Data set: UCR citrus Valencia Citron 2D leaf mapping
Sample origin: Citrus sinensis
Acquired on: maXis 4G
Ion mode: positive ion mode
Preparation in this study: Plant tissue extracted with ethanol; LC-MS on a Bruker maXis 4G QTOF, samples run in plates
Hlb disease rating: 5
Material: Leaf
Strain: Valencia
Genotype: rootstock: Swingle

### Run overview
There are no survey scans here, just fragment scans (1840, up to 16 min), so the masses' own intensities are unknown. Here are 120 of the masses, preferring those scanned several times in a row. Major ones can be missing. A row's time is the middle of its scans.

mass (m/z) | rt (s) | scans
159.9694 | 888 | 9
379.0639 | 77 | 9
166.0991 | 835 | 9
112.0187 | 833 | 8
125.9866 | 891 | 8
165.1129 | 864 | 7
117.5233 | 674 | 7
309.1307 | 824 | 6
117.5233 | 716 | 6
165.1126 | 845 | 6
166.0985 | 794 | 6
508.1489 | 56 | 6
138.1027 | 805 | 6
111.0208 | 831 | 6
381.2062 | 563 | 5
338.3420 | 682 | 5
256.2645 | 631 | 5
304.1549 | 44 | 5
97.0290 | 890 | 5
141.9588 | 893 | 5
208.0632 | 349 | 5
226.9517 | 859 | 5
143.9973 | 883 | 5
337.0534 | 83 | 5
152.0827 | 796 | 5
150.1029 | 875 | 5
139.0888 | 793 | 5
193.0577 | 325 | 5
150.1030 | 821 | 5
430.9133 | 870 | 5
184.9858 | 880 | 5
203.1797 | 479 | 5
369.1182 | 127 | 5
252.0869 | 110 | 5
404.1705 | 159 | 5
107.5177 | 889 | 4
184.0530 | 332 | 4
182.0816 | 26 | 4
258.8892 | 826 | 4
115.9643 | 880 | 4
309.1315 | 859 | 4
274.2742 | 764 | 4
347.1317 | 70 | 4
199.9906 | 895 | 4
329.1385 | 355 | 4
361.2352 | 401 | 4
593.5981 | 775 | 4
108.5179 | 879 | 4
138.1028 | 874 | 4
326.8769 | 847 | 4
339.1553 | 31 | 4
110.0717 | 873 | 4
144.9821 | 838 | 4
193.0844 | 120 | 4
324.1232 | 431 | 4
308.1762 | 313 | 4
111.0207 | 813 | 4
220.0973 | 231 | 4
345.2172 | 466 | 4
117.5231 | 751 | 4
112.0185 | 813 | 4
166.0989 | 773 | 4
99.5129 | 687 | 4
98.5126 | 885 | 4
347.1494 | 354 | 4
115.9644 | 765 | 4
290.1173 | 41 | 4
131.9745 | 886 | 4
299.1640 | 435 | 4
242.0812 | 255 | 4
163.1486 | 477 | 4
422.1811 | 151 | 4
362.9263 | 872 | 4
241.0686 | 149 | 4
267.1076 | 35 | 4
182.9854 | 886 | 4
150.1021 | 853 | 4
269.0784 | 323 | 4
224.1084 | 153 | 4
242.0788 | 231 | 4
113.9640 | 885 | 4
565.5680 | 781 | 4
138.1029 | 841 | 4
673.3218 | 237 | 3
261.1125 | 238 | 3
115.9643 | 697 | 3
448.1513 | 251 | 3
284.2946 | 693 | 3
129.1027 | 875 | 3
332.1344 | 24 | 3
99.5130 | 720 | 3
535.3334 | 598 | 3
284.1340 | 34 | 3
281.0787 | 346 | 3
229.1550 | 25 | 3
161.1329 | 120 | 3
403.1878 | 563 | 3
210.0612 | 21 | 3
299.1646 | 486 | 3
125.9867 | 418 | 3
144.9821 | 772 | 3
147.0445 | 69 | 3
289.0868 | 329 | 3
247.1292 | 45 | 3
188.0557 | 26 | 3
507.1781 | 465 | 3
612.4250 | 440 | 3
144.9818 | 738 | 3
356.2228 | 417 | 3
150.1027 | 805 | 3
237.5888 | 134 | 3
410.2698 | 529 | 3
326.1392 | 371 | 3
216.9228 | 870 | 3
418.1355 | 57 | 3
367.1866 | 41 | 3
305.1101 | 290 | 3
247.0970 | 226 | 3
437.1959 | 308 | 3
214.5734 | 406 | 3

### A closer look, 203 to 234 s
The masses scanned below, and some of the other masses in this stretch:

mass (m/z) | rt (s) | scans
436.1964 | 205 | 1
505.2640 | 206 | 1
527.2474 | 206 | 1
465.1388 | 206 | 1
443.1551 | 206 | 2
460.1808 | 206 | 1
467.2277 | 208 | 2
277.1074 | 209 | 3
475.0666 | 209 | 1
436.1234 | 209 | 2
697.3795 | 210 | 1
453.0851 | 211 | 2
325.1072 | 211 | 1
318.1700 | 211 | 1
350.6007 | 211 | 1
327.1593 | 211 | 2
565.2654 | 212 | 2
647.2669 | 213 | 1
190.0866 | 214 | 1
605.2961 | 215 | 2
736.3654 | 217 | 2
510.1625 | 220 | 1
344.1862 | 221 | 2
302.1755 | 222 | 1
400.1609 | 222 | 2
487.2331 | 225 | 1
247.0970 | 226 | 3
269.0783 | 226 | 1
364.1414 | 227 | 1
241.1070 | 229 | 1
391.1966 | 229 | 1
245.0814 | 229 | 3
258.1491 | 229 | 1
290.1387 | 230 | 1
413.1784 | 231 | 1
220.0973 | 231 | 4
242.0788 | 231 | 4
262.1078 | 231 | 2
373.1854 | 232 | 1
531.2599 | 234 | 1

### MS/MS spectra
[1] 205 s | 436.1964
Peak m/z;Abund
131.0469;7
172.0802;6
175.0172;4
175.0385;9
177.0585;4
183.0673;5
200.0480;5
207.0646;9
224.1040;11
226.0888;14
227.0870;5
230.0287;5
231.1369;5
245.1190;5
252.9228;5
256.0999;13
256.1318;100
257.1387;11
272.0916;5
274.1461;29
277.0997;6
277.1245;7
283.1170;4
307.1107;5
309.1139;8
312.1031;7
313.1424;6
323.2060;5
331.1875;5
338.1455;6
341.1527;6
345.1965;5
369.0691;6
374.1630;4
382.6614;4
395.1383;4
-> Best ion formula, uncertain: C22H30NO8+.
Assigned peaks: 175.0385 = C10H7O3+; 207.0646 = C11H11O4+; 224.1040 = C12H16O4+•; 256.1318 = C13H20O5+•; 257.1387 = C13H21O5+ (C9H9NO3 lost); 272.0916 = C15H14NO4+ (C7H16O4 lost); 283.1170 = C14H19O6+ (C8H11NO2 lost)

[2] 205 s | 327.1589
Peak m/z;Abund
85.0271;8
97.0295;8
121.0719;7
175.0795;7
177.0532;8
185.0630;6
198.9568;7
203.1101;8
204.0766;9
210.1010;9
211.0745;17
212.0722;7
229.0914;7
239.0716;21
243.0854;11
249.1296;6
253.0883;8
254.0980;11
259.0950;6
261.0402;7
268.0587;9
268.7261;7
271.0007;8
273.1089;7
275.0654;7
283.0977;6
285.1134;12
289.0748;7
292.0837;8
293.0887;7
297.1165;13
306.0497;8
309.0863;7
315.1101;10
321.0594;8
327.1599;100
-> Ion C20H23O4+, likely [M+H]+ of C20H22O4; structure open.

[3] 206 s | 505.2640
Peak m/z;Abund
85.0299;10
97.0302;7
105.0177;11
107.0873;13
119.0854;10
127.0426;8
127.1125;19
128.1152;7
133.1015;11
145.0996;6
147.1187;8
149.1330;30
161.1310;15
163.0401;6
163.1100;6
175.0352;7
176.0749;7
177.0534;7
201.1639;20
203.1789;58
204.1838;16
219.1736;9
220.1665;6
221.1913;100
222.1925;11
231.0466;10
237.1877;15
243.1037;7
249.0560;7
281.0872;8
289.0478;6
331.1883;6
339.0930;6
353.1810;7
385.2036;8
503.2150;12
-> Best ion formula, uncertain: C24H41O11+.

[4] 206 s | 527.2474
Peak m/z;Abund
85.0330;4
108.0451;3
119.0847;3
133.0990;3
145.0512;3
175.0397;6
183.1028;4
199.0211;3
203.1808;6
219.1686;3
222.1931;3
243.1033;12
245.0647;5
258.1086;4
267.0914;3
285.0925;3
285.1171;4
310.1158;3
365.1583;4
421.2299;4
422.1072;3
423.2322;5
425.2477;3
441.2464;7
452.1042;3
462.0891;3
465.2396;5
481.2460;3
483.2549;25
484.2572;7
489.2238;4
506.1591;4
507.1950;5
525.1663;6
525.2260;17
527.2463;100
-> Best ion formula, uncertain: C24H40NaO11+.

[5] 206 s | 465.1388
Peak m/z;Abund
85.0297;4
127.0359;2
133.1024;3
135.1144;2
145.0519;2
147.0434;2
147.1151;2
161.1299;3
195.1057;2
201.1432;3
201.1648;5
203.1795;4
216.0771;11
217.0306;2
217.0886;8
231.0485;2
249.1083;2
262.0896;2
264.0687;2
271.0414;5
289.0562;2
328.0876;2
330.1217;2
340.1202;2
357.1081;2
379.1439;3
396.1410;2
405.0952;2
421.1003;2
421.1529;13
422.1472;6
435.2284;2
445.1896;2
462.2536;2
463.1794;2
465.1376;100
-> Best ion formula, uncertain: C20H26NaO11+. A better scan would help confirm this.

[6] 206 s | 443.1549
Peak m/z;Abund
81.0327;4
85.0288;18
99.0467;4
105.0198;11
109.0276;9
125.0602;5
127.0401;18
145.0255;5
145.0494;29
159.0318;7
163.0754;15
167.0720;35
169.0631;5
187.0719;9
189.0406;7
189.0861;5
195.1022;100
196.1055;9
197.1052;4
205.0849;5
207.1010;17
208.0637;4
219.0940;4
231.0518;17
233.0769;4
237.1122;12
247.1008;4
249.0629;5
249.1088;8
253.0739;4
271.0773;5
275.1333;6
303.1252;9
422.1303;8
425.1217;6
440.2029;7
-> Ion C20H27O11+, likely [M+H]+ of C20H26O11; structure open.
Assigned peaks: 81.0327 = C5H5O+; 85.0288 = C4H5O2+; 109.0276 = C6H5O2+; 125.0602 = C7H9O2+; 127.0401 = C6H7O3+; 145.0494 = C6H9O4+; 163.0754 = C10H11O2+; 189.0406 = C7H9O6+; 195.1022 = C11H15O3+; 207.1010 = C12H15O3+; 237.1122 = C13H17O4+

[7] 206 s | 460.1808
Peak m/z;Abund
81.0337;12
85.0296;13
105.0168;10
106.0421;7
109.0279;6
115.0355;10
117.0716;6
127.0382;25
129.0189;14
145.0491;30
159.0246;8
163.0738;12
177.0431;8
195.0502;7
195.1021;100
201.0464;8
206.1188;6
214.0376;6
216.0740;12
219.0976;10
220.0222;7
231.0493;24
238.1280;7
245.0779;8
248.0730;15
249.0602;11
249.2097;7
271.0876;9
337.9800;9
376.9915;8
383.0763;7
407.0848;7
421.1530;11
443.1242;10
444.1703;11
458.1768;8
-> Elutes with scan 6, and together they fit one molecule, C20H26O11, as [M+H]+ there and [M+NH4]+ here. That would make the ion C20H30NO11+.
Assigned peaks: 81.0337 = C5H5O+; 109.0279 = C6H5O2+; 127.0382 = C6H7O3+; 129.0189 = C5H5O4+; 145.0491 = C6H9O4+; 195.0502 = C6H11O7+; 195.1021 = C11H15O3+; 206.1188 = C12H16NO2+; 231.0493 = C9H11O7+; 238.1280 = C9H20NO6+; 249.0602 = C9H13O8+

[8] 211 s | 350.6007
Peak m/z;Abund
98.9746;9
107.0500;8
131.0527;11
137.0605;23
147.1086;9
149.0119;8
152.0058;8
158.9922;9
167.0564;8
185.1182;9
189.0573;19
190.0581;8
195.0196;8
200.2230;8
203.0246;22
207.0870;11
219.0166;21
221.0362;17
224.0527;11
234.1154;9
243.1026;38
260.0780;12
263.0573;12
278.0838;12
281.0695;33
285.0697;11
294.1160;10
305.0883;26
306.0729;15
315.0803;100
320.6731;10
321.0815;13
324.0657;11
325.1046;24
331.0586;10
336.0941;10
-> No confident match or formula.

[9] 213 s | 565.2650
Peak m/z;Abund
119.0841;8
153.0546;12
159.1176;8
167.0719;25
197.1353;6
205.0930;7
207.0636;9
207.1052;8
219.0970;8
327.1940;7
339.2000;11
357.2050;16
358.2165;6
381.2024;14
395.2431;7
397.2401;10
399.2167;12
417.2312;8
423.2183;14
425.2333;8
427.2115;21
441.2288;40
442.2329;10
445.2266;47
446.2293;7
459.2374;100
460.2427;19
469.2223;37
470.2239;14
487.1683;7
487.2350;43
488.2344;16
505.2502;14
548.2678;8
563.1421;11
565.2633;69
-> Best ion formula, uncertain: C29H41O11+.
Assigned peaks: 153.0546 = C8H9O3+; 159.1176 = C12H15+; 395.2431 = C22H35O6+ (C7H6O5 lost); 399.2167 = C24H31O5+ (C5H10O6 lost); 423.2183 = C26H31O5+; 425.2333 = C26H33O5+ (C3H8O6 lost); 427.2115 = C25H31O6+ (C4H10O5 lost); 441.2288 = C26H33O6+ (C3H8O5 lost); 459.2374 = C26H35O7+ (C3H6O4 lost); 469.2223 = C27H33O7+; 487.2350 = C27H35O8+ (C2H6O3 lost); 565.2633 = precursor

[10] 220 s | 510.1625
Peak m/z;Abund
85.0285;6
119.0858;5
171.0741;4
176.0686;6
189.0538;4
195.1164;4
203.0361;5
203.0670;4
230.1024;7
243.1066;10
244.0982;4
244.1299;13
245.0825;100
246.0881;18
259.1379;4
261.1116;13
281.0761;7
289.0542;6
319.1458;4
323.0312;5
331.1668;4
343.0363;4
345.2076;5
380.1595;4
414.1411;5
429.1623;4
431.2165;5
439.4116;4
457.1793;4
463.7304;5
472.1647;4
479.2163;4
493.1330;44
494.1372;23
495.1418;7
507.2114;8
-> Best ion formula, uncertain: C23H28NO12+. A better scan would help confirm this.

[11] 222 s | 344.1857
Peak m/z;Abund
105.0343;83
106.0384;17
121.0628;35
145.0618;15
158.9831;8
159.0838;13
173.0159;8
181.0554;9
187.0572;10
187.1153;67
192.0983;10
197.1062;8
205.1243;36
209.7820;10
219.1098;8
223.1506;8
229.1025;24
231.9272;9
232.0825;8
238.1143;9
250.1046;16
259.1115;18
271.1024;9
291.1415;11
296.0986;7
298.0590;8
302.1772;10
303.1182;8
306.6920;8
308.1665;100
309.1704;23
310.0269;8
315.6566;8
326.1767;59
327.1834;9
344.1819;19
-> Composition C20H26NO4+; not identified further. A better scan would help confirm this.

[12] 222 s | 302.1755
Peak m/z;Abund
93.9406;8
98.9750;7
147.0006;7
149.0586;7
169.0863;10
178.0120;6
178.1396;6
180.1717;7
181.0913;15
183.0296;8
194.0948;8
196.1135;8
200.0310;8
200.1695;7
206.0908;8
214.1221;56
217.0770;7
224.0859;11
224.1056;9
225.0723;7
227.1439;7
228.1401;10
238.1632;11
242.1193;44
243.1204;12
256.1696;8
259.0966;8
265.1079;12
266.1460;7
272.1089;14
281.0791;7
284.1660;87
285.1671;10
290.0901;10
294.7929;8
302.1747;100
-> Composition C18H24NO3+; not identified further.

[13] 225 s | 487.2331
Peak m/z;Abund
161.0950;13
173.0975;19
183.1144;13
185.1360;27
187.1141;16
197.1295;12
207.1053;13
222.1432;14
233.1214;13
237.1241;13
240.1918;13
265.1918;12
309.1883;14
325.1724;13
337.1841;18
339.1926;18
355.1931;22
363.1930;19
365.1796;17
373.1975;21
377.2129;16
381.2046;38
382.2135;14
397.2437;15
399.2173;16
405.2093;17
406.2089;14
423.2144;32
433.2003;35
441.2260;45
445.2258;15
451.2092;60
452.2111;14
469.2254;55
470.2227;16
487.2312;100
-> Best ion formula, uncertain: C27H35O8+. A better scan would help confirm this.

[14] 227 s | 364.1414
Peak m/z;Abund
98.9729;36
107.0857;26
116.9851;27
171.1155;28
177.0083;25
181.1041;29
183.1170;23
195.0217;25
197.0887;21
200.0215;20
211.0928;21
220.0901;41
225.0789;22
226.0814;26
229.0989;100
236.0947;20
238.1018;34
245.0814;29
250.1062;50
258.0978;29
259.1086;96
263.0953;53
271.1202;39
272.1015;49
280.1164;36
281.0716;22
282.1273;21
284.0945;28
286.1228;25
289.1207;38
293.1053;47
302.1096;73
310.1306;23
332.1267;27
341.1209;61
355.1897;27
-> Fragments with one fitting formula: 107.0857 C8H11+.

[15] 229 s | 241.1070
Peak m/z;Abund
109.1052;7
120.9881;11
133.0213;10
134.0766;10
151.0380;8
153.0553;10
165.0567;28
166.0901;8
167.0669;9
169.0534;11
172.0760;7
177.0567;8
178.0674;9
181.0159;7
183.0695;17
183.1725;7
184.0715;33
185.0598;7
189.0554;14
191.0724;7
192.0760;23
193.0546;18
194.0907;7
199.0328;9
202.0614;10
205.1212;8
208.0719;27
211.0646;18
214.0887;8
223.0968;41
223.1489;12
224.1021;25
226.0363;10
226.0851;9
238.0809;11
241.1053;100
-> Losses from the precursor: H2O to 223.0968. Fragments with one fitting formula: 153.0553 C8H9O3+.

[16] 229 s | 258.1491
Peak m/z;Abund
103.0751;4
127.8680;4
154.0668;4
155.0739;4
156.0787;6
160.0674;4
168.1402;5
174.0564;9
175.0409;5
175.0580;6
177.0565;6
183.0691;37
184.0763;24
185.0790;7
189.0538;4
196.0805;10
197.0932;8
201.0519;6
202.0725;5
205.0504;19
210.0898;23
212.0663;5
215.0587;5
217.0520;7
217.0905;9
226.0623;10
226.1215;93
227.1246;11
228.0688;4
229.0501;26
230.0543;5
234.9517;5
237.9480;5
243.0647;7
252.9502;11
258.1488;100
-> Best ion formula, uncertain: C16H20NO2+. A better scan would help confirm this.

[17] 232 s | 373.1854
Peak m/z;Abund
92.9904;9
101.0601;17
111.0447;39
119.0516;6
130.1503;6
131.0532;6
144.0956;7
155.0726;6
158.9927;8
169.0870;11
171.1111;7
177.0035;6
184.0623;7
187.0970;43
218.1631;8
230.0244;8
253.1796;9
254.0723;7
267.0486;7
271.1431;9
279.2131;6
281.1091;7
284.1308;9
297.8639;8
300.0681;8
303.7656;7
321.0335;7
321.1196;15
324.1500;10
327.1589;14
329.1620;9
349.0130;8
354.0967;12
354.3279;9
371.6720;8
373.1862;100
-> The ion at 187.0970 would be the monomer if this is a proton-bound dimer. Fragments with one fitting formula: 111.0447 C6H7O2+, 101.0601 C5H9O2+.

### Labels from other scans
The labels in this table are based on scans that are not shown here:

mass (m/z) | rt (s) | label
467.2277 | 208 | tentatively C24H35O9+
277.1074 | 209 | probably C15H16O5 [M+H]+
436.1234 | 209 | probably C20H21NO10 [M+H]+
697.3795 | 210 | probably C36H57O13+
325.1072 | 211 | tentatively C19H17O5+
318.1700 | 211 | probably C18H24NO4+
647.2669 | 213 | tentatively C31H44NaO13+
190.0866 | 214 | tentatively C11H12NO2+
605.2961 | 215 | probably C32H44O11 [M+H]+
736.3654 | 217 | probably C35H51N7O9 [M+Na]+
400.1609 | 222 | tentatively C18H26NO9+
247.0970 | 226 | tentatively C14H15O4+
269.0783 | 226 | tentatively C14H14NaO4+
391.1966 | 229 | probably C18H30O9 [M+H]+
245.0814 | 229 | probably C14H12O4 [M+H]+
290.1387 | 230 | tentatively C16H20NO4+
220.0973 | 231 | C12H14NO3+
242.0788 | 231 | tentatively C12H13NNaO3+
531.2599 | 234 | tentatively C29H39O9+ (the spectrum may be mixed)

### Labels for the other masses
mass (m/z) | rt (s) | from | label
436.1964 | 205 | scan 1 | tentatively C22H30NO8+
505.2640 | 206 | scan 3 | tentatively C24H41O11+
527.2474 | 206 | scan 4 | tentatively C24H40NaO11+
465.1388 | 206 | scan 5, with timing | probably [M+Na]+ of the molecule that gives 443.1551 (C20H26O11)
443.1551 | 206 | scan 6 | probably C20H26O11 [M+H]+
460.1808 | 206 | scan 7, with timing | probably [M+NH4]+ of the molecule that gives 443.1551 (C20H26O11)
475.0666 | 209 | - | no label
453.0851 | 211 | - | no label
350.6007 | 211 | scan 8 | no label
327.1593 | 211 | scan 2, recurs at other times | probably C20H22O4 [M+H]+ (perhaps background, or a peak's tail)
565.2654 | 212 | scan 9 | tentatively C29H41O11+
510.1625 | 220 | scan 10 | tentatively C23H28NO12+
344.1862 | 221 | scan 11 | probably C20H26NO4+
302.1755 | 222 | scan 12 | probably C18H24NO3+
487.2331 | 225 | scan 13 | tentatively C27H35O8+
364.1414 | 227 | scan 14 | no label
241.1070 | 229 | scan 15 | no label
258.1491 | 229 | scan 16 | tentatively C16H20NO2+
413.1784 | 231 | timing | probably [M+Na]+ of the molecule that gives 391.1966 (C18H30O9)
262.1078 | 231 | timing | probably [M+NH4]+ of the molecule that gives 245.0814 (C14H12O4)
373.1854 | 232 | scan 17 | no label

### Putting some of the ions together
- At 206 s, 3 masses probably come from one molecule, C20H26O11: 443.1551 [M+H]+, 465.1388 [M+Na]+ and 460.1808 [M+NH4]+.
- At 229 s, 2 masses probably come from one molecule, C18H30O9: 391.1966 [M+H]+ and 413.1784 [M+Na]+.
- At 229 s, 2 masses probably come from one molecule, C14H12O4: 245.0814 [M+H]+ and 262.1078 [M+NH4]+.